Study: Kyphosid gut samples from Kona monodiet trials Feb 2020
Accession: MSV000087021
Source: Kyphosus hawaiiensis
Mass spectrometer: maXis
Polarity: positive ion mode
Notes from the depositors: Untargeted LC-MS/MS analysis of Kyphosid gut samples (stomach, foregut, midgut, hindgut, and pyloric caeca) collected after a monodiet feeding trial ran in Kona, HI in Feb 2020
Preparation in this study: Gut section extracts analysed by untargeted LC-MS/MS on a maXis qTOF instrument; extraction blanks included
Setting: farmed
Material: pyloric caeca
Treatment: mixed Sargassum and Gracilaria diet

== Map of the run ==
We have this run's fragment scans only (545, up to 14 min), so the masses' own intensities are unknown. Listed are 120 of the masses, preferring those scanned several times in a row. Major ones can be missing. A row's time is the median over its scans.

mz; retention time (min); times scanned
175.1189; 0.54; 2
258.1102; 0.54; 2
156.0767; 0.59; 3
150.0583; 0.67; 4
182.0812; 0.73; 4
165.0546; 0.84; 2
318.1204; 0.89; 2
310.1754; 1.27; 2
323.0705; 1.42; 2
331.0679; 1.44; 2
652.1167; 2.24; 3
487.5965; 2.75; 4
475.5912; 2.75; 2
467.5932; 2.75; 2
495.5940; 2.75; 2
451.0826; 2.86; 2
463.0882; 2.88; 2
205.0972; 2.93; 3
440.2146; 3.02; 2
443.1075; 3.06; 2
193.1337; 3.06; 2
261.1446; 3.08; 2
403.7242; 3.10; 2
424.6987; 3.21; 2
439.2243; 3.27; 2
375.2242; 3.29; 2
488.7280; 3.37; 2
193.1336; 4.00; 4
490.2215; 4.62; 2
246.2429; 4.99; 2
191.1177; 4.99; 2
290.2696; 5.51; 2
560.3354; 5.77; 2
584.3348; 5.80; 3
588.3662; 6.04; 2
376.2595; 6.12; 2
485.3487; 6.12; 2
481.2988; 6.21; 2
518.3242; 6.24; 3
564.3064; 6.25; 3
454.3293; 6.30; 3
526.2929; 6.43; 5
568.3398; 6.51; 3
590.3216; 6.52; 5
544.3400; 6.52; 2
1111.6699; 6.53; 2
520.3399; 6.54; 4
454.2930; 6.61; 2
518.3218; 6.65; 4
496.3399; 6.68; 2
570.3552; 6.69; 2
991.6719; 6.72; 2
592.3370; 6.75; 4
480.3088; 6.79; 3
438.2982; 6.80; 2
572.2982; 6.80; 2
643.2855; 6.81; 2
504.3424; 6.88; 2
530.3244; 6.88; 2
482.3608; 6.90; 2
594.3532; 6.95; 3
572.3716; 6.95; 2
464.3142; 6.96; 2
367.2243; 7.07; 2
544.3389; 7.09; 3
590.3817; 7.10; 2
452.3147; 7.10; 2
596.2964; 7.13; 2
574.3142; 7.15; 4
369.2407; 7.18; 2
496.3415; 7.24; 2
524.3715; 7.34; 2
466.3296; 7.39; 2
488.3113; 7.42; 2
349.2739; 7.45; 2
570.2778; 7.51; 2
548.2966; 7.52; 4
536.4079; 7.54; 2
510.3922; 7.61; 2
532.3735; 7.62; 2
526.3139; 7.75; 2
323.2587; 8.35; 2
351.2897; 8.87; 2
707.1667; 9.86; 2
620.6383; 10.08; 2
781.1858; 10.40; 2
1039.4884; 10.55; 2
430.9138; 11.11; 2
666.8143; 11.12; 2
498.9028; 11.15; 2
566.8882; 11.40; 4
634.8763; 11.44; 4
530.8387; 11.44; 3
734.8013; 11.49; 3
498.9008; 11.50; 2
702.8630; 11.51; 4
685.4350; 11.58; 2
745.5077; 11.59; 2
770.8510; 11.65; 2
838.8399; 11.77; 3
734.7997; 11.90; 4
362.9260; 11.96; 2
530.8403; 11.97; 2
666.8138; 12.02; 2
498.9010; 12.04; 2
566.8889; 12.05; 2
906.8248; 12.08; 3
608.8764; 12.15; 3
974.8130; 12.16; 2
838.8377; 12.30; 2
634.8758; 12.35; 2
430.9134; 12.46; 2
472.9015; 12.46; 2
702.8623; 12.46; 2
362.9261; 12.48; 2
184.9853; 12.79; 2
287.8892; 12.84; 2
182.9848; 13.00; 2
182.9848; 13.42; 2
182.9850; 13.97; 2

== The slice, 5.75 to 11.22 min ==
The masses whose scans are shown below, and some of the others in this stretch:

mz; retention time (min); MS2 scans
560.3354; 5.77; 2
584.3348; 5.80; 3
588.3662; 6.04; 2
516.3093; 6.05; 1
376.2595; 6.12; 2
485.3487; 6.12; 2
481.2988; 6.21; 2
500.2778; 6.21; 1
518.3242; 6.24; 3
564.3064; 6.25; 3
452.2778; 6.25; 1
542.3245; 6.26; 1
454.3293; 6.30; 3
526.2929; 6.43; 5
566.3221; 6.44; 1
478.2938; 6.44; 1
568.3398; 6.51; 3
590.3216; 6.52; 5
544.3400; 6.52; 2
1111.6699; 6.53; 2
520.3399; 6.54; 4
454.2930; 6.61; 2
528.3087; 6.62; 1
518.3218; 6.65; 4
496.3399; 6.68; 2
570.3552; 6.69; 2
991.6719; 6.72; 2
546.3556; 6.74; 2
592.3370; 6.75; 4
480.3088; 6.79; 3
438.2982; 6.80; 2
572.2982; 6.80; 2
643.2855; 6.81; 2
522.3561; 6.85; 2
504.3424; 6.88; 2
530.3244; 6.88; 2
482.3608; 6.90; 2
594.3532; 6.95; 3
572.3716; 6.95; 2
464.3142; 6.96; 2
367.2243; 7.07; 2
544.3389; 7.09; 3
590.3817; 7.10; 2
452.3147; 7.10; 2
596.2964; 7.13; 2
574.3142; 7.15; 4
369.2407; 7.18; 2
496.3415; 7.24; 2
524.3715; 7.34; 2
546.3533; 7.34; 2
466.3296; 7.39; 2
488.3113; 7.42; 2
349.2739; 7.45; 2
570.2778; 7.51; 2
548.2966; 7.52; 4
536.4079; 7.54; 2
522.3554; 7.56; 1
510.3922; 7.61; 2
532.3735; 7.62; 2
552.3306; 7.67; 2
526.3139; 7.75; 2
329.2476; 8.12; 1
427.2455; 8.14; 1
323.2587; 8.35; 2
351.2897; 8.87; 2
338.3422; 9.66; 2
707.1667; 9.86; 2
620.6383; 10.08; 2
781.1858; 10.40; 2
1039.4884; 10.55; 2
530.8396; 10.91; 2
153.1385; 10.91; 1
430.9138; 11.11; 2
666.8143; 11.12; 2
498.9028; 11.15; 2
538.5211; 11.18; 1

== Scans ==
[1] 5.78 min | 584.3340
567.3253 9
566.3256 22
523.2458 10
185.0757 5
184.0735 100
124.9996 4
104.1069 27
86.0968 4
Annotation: C30H51NO8P+; most likely C30H50NO8P as [M+H]+. No structure assigned. Likely class: Glycerophospholipids.
Peak formulas, by exact mass: 86.0968 C5H12N+ | 104.1069 C5H14NO+ | 124.9996 C2H6O4P+ | 184.0735 C5H15NO4P+ | 566.3256 C30H49NO7P+ (loss of H2O)

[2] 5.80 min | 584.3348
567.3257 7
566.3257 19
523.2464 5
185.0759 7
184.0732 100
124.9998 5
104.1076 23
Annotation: C30H51NO8P+; most likely C30H50NO8P as [M+H]+. No structure assigned.
Peak formulas, by exact mass: 104.1076 C5H14NO+ | 124.9998 C2H6O4P+ | 184.0732 C5H15NO4P+ | 566.3257 C30H49NO7P+ (loss of H2O)

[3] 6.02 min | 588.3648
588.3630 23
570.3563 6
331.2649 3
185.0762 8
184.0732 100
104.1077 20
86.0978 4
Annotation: [M+H]+ of PC 22:3, C30H54NO8P.
Peak formulas, by exact mass: 104.1077 C5H14NO+ | 184.0732 C5H15NO4P+ | 570.3563 C30H53NO7P+ (loss of H2O) | 588.3630 C30H55NO8P+ (precursor)

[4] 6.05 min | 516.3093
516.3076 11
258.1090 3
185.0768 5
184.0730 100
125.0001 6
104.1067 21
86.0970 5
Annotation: Lipid: LPC 18:4 (C26H46NO7P, [M+H]+).
Peak formulas, by exact mass: 86.0970 C5H12N+ | 104.1067 C5H14NO+ | 125.0001 C2H6O4P+ | 184.0730 C5H15NO4P+ | 516.3076 C26H47NO7P+ (precursor)

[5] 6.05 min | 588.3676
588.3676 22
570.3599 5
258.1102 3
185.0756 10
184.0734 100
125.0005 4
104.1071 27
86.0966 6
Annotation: [M+H]+ of PC 22:3, C30H54NO8P.
Peak formulas, by exact mass: 86.0966 C5H12N+ | 104.1071 C5H14NO+ | 184.0734 C5H15NO4P+ | 588.3676 C30H55NO8P+ (precursor)

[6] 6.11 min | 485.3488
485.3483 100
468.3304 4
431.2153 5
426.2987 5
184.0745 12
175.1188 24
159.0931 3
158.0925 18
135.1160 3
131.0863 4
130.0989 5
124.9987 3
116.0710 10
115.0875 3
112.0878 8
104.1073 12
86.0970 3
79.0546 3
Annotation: [M+H]+ of C28H44N4O3. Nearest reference: FA 22:6 amide of arginine; the fit is partial.
Peak formulas, by exact mass: 79.0546 C6H7+ | 112.0878 C5H10N3+ | 115.0875 C5H11N2O+ | 116.0710 C5H10NO2+ | 131.0863 C10H11+ | 158.0925 C6H12N3O2+ | 175.1188 C6H15N4O2+ | 426.2987 C25H38N4O2+• | 485.3483 C28H45N4O3+ (precursor)

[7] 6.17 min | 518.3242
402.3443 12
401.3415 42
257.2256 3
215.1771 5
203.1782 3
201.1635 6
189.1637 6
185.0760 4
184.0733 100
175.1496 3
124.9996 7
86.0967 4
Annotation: [M+H]+ of LPC 18:3, C26H48NO7P (rule-based lipid annotation).
Peak formulas, by exact mass: 124.9996 C2H6O4P+ | 184.0733 C5H15NO4P+ | 189.1637 C14H21+ | 201.1635 C15H21+

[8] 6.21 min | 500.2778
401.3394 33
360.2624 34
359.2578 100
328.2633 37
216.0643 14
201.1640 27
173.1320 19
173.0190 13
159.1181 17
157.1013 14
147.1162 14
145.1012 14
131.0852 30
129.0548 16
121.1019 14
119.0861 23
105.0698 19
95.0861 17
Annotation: Composition C25H43NO7P+; not identified further.
Peak formulas, by exact mass: 95.0861 C7H11+ | 105.0698 C8H9+ | 119.0861 C9H11+ | 121.1019 C9H13+ | 129.0548 C6H9O3+ | 131.0852 C10H11+ | 145.1012 C11H13+ | 147.1162 C11H15+ | 157.1013 C12H13+ | 159.1181 C12H15+ | 173.1320 C13H17+ | 201.1640 C15H21+ | 216.0643 C5H15NO6P+ | 328.2633 C22H34NO+ (loss of C3H9O6P) | 359.2578 C23H35O3+ (loss of C2H8NO4P)

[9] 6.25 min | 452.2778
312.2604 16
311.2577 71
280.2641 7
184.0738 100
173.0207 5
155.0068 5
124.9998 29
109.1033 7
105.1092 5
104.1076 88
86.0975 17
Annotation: Composition C21H43NO7P+; not identified further. Likely class: Glycerophospholipids.
Peak formulas, by exact mass: 86.0975 C5H12N+ | 104.1076 C5H14NO+ | 124.9998 C2H6O4P+ | 173.0207 C3H10O6P+ | 184.0738 C5H15NO4P+ | 280.2641 C18H34NO+ (loss of C3H9O6P) | 311.2577 C19H35O3+ (loss of C2H8NO4P)

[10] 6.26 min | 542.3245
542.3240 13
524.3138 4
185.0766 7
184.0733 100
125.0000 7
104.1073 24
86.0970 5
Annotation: [M+H]+ of LPC 20:5, C28H48NO7P (rule-based lipid annotation).
Peak formulas, by exact mass: 86.0970 C5H12N+ | 104.1073 C5H14NO+ | 125.0000 C2H6O4P+ | 184.0733 C5H15NO4P+ | 542.3240 C28H49NO7P+ (precursor)

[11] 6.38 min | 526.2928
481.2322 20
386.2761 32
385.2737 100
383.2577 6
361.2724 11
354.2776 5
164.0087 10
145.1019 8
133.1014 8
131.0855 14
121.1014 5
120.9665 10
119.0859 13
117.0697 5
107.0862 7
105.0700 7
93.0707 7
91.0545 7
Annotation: Lipid: LPE 22:6 (C27H44NO7P, [M+H]+).
Peak formulas, by exact mass: 91.0545 C7H7+ | 93.0707 C7H9+ | 105.0700 C8H9+ | 107.0862 C8H11+ | 117.0697 C9H9+ | 119.0859 C9H11+ | 121.1014 C9H13+ | 131.0855 C10H11+ | 133.1014 C10H13+ | 145.1019 C11H13+ | 385.2737 C25H37O3+ (loss of C2H8NO4P)

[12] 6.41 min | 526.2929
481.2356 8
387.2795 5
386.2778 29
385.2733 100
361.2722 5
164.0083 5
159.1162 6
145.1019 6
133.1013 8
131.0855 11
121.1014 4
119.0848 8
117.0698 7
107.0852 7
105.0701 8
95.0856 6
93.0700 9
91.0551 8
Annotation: Level 3: LPE 22:6 | C27H44NO7P | [M+H]+.
Peak formulas, by exact mass: 91.0551 C7H7+ | 93.0700 C7H9+ | 95.0856 C7H11+ | 105.0701 C8H9+ | 107.0852 C8H11+ | 117.0698 C9H9+ | 119.0848 C9H11+ | 121.1014 C9H13+ | 131.0855 C10H11+ | 133.1013 C10H13+ | 145.1019 C11H13+ | 159.1162 C12H15+ | 385.2733 C25H37O3+ (loss of C2H8NO4P) | 481.2356 C25H38O7P+ (loss of C2H7N)

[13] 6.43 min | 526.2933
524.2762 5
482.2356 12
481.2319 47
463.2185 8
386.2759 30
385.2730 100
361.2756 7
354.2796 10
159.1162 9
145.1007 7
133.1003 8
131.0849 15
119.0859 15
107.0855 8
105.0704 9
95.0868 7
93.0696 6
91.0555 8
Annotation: lysophosphatidylethanolamine; LPE 22:6; C27H44NO7P; [M+H]+. The chain is known only by its carbons and double bonds.
Peak formulas, by exact mass: 93.0696 C7H9+ | 105.0704 C8H9+ | 107.0855 C8H11+ | 119.0859 C9H11+ | 131.0849 C10H11+ | 145.1007 C11H13+ | 159.1162 C12H15+ | 354.2796 C24H36NO+ (loss of C3H9O6P) | 361.2756 C23H37O3+ (loss of C4H8NO4P)

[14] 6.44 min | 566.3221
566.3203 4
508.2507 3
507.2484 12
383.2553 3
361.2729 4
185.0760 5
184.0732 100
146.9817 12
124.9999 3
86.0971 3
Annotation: Composition C28H50NNaO7P+; not identified further.
Peak formulas, by exact mass: 146.9817 C2H5NaO4P+ | 507.2484 C25H41NaO7P+ (loss of C3H9N) | 566.3203 C28H50NNaO7P+ (precursor)

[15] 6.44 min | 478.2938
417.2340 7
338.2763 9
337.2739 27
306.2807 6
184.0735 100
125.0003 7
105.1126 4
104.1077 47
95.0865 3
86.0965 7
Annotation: Composition C23H45NO7P+; not identified further.
Peak formulas, by exact mass: 86.0965 C5H12N+ | 104.1077 C5H14NO+ | 125.0003 C2H6O4P+ | 184.0735 C5H15NO4P+ | 306.2807 C20H36NO+ (loss of C3H9O6P) | 337.2739 C21H37O3+ (loss of C2H8NO4P)

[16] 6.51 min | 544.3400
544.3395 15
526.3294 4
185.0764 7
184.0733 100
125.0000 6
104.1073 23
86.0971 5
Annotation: Lipid: LPC 20:4 (C28H50NO7P, [M+H]+).
Peak formulas, by exact mass: 86.0971 C5H12N+ | 104.1073 C5H14NO+ | 125.0000 C2H6O4P+ | 184.0733 C5H15NO4P+ | 526.3294 C28H49NO6P+ (loss of H2O) | 544.3395 C28H51NO7P+ (precursor)

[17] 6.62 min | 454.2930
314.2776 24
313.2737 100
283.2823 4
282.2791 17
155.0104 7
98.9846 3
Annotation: Lipid: LPE 16:0 (C21H44NO7P, [M+H]+).
Peak formulas, by exact mass: 155.0104 C3H8O5P+ | 282.2791 C18H36NO+ (loss of C3H9O6P) | 313.2737 C19H37O3+ (loss of C2H8NO4P)

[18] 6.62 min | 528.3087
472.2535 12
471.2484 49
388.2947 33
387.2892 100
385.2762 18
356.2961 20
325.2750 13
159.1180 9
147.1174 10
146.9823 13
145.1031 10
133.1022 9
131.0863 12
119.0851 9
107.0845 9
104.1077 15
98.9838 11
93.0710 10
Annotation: Composition C27H47NO7P+; not identified further. Likely class: Glycerophospholipids.
Peak formulas, by exact mass: 98.9838 H4O4P+ | 104.1077 C5H14NO+ | 119.0851 C9H11+ | 131.0863 C10H11+ | 133.1022 C10H13+ | 147.1174 C11H15+ | 159.1180 C12H15+ | 325.2750 C20H37O3+ | 356.2961 C24H38NO+ (loss of C3H9O6P) | 387.2892 C25H39O3+ (loss of C2H8NO4P)

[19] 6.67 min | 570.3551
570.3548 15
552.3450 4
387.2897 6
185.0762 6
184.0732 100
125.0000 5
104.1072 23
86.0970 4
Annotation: Level 3: LPC 22:5 | C30H52NO7P | [M+H]+.
Peak formulas, by exact mass: 104.1072 C5H14NO+ | 125.0000 C2H6O4P+ | 184.0732 C5H15NO4P+ | 387.2897 C25H39O3+ (loss of C5H14NO4P) | 570.3548 C30H53NO7P+ (precursor)

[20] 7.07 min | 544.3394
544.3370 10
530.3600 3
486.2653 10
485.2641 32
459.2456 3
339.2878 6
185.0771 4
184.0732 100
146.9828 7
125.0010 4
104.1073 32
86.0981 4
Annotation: Composition C26H52NNaO7P+; not identified further. Likely class: Glycerophospholipids.
Peak formulas, by exact mass: 104.1073 C5H14NO+ | 146.9828 C2H5NaO4P+ | 339.2878 C19H40NaO3+ | 485.2641 C23H43NaO7P+ (loss of C3H9N) | 544.3370 C26H52NNaO7P+ (precursor)

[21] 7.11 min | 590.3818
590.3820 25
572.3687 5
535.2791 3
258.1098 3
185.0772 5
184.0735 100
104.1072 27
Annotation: C30H57NO8P+; most likely C30H56NO8P as [M+H]+. No structure assigned. Likely class: Glycerophospholipids.
Ranked candidates for C30H56NO8P [M+H]+: 0.13 CCCCCc1oc(CCCCCCCCCCC(=O)OCC(O)COP(=O)([O-])OCC[N+](C)(C)C)c(C)c1C (in silico) | 0.07 CCCCCc1oc(CCCCCCCCCCC(=O)OC(CO)COP(=O)([O-])OCC[N+](C)(C)C)c(C)c1C (in silico) | 0.80 something else
Peak formulas, by exact mass: 104.1072 C5H14NO+ | 184.0735 C5H15NO4P+ | 590.3820 C30H57NO8P+ (precursor)

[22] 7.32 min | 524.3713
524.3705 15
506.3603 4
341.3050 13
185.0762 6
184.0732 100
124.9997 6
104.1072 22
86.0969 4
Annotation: Lipid: LPC 18:0 (C26H54NO7P, [M+H]+).
Peak formulas, by exact mass: 86.0969 C5H12N+ | 104.1072 C5H14NO+ | 124.9997 C2H6O4P+ | 184.0732 C5H15NO4P+ | 341.3050 C21H41O3+ (loss of C5H14NO4P) | 506.3603 C26H53NO6P+ (loss of H2O) | 524.3705 C26H55NO7P+ (precursor)

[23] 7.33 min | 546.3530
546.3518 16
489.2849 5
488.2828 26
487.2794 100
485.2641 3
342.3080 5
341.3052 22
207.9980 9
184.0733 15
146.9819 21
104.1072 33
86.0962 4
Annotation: Appears at about the same time as scan 22, and the two masses fit one molecule, C26H54NO7P, as [M+H]+ there and [M+Na]+ here. C26H54NO7P, seen as [M+Na]+: LPC 18:0.
Peak formulas, by exact mass: 104.1072 C5H14NO+ | 146.9819 C2H5NaO4P+ | 341.3052 C21H41O3+ | 487.2794 C23H45NaO7P+ (loss of C3H9N) | 546.3518 C26H54NNaO7P+ (precursor)

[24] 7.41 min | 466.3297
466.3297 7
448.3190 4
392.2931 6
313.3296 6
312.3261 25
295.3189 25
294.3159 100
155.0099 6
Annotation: C23H49NO6P+; most likely C23H48NO6P as [M+H]+. No structure assigned.
Ranked candidates for C23H48NO6P [M+H]+: 0.09 CCCCCCCCC=CCCCCCCCCNCCOP(=O)(O)OCC(O)CO (in silico) | 0.91 something else
Peak formulas, by exact mass: 155.0099 C3H8O5P+ | 294.3159 C20H40N+ (loss of C3H9O6P) | 312.3261 C20H42NO+ (loss of C3H7O5P) | 392.2931 C20H43NO4P+ (loss of C3H6O2) | 466.3297 C23H49NO6P+ (precursor)

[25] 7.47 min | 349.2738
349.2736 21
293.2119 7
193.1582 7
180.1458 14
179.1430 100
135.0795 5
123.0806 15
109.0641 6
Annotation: C22H37O3+; most likely C22H36O3 as [M+H]+. No structure assigned.
Ranked candidates for C22H36O3 [M+H]+: 0.50 12,15-Epoxy-13,14-dimethyleicosa-10,12,14-trienoic acid, CCCCCc1oc(C=CCCCCCCCCC(=O)O)c(C)c1C | 0.04 10-(4-octylfuran-3-yl)dec-8-enoic acid, CCCCCCCCc1cocc1CC=CCCCCCCC(=O)O | 0.46 something else
Peak formulas, by exact mass: 109.0641 C7H9O+ | 123.0806 C8H11O+ | 179.1430 C12H19O+ (loss of C10H18O2) | 193.1582 C13H21O+ (loss of C9H16O2) | 293.2119 C18H29O3+ (loss of C4H8) | 349.2736 C22H37O3+ (precursor)

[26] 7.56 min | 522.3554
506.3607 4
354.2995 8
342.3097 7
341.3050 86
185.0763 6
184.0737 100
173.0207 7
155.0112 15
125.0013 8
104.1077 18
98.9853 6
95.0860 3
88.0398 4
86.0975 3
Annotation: Level 3: LPC 18:1 | C26H52NO7P | [M+H]+.
Peak formulas, by exact mass: 88.0398 C3H6NO2+ | 98.9853 H4O4P+ | 104.1077 C5H14NO+ | 155.0112 C3H8O5P+ | 173.0207 C3H10O6P+ | 184.0737 C5H15NO4P+ | 341.3050 C21H41O3+ (loss of C5H12NO4P)

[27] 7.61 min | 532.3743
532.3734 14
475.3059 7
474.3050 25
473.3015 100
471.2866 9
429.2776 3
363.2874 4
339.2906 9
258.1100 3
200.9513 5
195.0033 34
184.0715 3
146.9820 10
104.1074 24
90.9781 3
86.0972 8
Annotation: [M+Na]+ of C26H56NO6P. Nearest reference: LPC O-18:0; the fit is partial.
Peak formulas, by exact mass: 86.0972 C5H12N+ | 104.1074 C5H14NO+ | 146.9820 C2H5NaO4P+ | 473.3015 C23H47NaO6P+ (loss of C3H9N) | 532.3734 C26H56NNaO6P+ (precursor)

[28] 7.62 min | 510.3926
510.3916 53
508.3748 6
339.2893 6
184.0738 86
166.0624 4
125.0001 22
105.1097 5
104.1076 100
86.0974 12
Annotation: Comes out with scan 27, and together they fit one molecule, C26H56NO6P, as [M+Na]+ there and [M+H]+ here. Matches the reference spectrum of LPC O-18:0: C26H56NO6P, ion [M+H]+.
Peak formulas, by exact mass: 86.0974 C5H12N+ | 104.1076 C5H14NO+ | 125.0001 C2H6O4P+ | 166.0624 C5H13NO3P+ | 184.0738 C5H15NO4P+ | 510.3916 C26H57NO6P+ (precursor)

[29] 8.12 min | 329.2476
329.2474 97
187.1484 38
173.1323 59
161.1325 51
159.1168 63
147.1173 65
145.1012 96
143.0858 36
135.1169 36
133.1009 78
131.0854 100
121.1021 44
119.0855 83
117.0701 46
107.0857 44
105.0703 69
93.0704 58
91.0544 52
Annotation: Composition C22H33O2+; not identified further. Likely class: Fatty Acyls.
Peak formulas, by exact mass: 91.0544 C7H7+ | 93.0704 C7H9+ | 105.0703 C8H9+ | 107.0857 C8H11+ | 117.0701 C9H9+ | 119.0855 C9H11+ | 121.1021 C9H13+ | 131.0854 C10H11+ (loss of C12H22O2) | 133.1009 C10H13+ (loss of C12H20O2) | 135.1169 C10H15+ (loss of C12H18O2) | 143.0858 C11H11+ (loss of C11H22O2) | 145.1012 C11H13+ (loss of C11H20O2) | 147.1173 C11H15+ (loss of C11H18O2) | 159.1168 C12H15+ (loss of C10H18O2) | 161.1325 C12H17+ (loss of C10H16O2) | 173.1323 C13H17+ (loss of C9H16O2) | 187.1484 C14H19+ (loss of C8H14O2) | 329.2474 C22H33O2+ (precursor)

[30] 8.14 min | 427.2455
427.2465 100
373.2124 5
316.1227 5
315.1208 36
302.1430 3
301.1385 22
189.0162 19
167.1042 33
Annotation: C24H36NaO5+; most likely C24H36O5 as [M+Na]+. No structure assigned. Likely class: Benzene and substituted derivatives.
Ranked candidates for C24H36O5 [M+Na]+: 0.08 CCCCC(CC)COC(=O)c1ccccc1C(=O)OCC(CC)CCC(C)=O (in silico) | 0.05 2-O-octanoyl 1-O-octyl benzene-1,2-dicarboxylate, CCCCCCCCOC(=O)c1ccccc1C(=O)OC(=O)CCCCCCC | 0.87 something else
Peak formulas, by exact mass: 167.1042 C8H16NaO2+ | 189.0162 C8H6NaO4+ | 315.1208 C16H20NaO5+ (loss of C8H16) | 427.2465 C24H36NaO5+ (precursor)

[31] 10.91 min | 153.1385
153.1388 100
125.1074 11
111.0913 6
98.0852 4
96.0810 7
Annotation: Composition C9H17N2+; not identified further.
Peak formulas, by exact mass: 96.0810 C6H10N+ (loss of C3H7N) | 111.0913 C6H11N2+ (loss of C3H6) | 125.1074 C7H13N2+ (loss of C2H4) | 153.1388 C9H17N2+ (precursor)

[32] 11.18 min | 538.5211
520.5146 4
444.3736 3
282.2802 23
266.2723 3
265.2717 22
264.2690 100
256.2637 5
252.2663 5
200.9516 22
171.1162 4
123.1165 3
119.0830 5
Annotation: [M+H]+ of Cer 18:1;O2/16:0, C34H67NO3 (rule-based lipid annotation). Double-bond positions are not determined.
Peak formulas, by exact mass: 171.1162 C13H15+ | 256.2637 C16H34NO+ | 264.2690 C18H34N+ | 282.2802 C18H36NO+

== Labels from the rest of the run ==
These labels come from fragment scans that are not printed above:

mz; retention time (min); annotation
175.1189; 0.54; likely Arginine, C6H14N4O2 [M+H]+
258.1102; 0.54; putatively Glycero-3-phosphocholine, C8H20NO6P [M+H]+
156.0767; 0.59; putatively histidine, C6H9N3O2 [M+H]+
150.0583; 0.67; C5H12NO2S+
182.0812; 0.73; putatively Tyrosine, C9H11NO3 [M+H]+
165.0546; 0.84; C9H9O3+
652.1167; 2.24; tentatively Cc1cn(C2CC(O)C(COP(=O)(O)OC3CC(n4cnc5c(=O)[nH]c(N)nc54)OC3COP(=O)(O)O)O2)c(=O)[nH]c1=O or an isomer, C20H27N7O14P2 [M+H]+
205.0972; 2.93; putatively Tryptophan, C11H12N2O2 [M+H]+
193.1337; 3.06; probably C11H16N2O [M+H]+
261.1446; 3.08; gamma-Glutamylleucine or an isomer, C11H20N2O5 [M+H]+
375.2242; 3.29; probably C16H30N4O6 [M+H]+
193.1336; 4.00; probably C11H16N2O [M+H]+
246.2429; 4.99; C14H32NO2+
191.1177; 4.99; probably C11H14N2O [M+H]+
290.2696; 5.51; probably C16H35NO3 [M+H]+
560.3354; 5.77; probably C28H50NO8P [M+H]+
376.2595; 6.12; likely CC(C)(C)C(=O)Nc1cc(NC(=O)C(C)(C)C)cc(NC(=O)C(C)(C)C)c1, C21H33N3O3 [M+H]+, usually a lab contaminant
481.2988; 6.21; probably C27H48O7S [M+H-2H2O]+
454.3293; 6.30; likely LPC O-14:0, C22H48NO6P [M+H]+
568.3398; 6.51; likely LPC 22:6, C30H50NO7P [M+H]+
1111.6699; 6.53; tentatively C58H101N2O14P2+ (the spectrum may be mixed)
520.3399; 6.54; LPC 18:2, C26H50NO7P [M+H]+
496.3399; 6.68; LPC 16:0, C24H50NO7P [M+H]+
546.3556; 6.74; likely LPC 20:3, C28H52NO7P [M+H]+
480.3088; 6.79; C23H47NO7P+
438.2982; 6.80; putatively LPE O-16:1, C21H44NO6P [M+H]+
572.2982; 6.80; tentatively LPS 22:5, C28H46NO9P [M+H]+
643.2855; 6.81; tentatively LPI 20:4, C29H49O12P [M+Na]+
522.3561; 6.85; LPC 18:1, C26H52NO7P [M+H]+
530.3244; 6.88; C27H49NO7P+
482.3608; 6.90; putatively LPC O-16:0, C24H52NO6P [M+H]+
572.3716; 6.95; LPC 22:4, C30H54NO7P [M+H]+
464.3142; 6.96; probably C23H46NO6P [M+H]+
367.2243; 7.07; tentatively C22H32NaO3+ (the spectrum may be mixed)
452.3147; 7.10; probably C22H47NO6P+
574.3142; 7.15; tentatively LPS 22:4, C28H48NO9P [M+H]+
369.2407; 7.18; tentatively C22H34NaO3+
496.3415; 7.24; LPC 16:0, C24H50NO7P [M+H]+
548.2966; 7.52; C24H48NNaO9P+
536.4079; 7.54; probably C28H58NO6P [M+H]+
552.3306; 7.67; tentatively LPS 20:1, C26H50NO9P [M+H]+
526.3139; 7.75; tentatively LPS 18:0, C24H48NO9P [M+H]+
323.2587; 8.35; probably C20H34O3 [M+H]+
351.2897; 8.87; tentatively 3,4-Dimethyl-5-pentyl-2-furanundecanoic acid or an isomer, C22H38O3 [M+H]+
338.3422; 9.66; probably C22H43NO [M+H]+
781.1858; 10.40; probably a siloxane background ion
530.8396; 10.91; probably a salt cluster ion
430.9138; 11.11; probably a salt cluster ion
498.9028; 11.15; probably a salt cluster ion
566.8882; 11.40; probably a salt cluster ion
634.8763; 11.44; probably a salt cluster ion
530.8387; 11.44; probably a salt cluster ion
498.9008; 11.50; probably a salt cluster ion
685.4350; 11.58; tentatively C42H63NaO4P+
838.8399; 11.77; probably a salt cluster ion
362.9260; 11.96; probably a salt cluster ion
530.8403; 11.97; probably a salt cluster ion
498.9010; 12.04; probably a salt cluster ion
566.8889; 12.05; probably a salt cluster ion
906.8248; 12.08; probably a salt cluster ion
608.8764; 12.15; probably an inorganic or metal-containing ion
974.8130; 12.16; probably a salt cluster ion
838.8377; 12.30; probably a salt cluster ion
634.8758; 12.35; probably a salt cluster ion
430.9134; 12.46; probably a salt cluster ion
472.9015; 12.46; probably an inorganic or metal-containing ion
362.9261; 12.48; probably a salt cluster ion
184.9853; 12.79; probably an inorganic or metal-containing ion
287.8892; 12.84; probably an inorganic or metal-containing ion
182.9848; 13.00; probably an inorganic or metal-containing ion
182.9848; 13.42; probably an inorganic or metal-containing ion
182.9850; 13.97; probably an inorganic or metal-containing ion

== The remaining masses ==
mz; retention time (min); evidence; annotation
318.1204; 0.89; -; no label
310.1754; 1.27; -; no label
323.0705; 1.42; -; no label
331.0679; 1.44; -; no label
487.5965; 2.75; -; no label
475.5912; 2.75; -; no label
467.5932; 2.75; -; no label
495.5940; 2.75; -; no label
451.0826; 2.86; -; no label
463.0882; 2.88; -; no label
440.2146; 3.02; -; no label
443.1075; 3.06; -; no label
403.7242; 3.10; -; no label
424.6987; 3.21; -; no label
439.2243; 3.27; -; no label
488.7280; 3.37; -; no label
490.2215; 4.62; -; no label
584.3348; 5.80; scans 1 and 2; probably C30H50NO8P [M+H]+
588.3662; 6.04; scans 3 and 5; PC 22:3, C30H54NO8P [M+H]+
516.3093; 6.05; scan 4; LPC 18:4, C26H46NO7P [M+H]+
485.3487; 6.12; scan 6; tentatively FA 22:6 amide of arginine or an isomer, C28H44N4O3 [M+H]+
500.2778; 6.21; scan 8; C25H43NO7P+
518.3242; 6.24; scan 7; LPC 18:3, C26H48NO7P [M+H]+
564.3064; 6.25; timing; probably [M+Na]+ of the molecule that gives 542.3245 (LPC 20:5)
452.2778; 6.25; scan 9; C21H43NO7P+
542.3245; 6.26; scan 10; LPC 20:5, C28H48NO7P [M+H]+
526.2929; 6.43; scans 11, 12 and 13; LPE 22:6, C27H44NO7P [M+H]+
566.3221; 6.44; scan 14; C28H50NNaO7P+
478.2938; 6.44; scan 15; C23H45NO7P+
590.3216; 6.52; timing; probably [M+Na]+ of the molecule that gives 568.3398 (likely LPC 22:6)
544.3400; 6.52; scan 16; LPC 20:4, C28H50NO7P [M+H]+
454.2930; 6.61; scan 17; LPE 16:0, C21H44NO7P [M+H]+
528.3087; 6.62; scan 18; C27H47NO7P+
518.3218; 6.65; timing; probably [M+Na]+ of the molecule that gives 496.3399 (LPC 16:0)
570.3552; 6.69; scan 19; LPC 22:5, C30H52NO7P [M+H]+
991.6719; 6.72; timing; probably [2M+H]+ of the molecule that gives 496.3399 (LPC 16:0)
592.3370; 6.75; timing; probably [M+Na]+ of the molecule that gives 570.3552 (LPC 22:5)
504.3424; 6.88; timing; probably [M+Na]+ of the molecule that gives 482.3608 (putatively LPC O-16:0)
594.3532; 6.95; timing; probably [M+Na]+ of the molecule that gives 572.3716 (LPC 22:4)
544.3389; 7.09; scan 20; C26H52NNaO7P+
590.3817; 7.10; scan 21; probably C30H56NO8P [M+H]+
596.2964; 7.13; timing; probably [M+Na]+ of the molecule that gives 574.3142 (tentatively LPS 22:4)
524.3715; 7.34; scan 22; LPC 18:0, C26H54NO7P [M+H]+
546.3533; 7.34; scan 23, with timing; probably [M+Na]+ of the molecule that gives 524.3715 (LPC 18:0)
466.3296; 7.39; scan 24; probably C23H48NO6P [M+H]+
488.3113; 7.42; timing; probably [M+Na]+ of the molecule that gives 466.3296 (C23H48NO6P)
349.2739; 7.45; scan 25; probably C22H36O3 [M+H]+
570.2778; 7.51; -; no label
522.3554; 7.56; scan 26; LPC 18:1, C26H52NO7P [M+H]+
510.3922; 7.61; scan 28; putatively LPC O-18:0, C26H56NO6P [M+H]+
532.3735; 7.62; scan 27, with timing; probably [M+Na]+ of the molecule that gives 510.3922 (putatively LPC O-18:0)
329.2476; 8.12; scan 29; C22H33O2+
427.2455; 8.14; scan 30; probably C24H36O5 [M+Na]+
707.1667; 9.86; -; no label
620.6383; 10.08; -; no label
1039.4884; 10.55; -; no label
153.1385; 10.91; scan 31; C9H17N2+
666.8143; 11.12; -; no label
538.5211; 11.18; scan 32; Cer 18:1;O2/16:0, C34H67NO3 [M+H]+
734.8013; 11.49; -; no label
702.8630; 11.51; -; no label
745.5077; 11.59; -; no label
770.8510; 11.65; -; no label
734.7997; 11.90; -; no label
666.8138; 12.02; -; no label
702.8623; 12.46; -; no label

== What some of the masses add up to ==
- At 6.26 min, 2 masses probably come from one molecule, LPC 20:5 (C28H48NO7P): 542.3245 [M+H]+ and 564.3064 [M+Na]+.
- At 6.51 min, 2 masses probably come from one molecule, likely LPC 22:6 (C30H50NO7P): 568.3398 [M+H]+ and 590.3216 [M+Na]+.
- At 6.68 min, 3 masses probably come from one molecule, LPC 16:0 (C24H50NO7P): 496.3399 [M+H]+, 518.3218 [M+Na]+ and 991.6719 [2M+H]+.
- At 6.69 min, 2 masses probably come from one molecule, LPC 22:5 (C30H52NO7P): 570.3552 [M+H]+ and 592.3370 [M+Na]+.
- At 6.90 min, 2 masses probably come from one molecule, putatively LPC O-16:0 (C24H52NO6P): 482.3608 [M+H]+ and 504.3424 [M+Na]+.
- At 6.95 min, 2 masses probably come from one molecule, LPC 22:4 (C30H54NO7P): 572.3716 [M+H]+ and 594.3532 [M+Na]+.
- At 7.15 min, 2 masses probably come from one molecule, tentatively LPS 22:4 (C28H48NO9P): 574.3142 [M+H]+ and 596.2964 [M+Na]+.
- At 7.34 min, 2 masses probably come from one molecule, LPC 18:0 (C26H54NO7P): 524.3715 [M+H]+ and 546.3533 [M+Na]+.
- At 7.39 min, 2 masses probably come from one molecule, C23H48NO6P: 466.3296 [M+H]+ and 488.3113 [M+Na]+.
- At 7.61 min, 2 masses probably come from one molecule, putatively LPC O-18:0 (C26H56NO6P): 510.3922 [M+H]+ and 532.3735 [M+Na]+.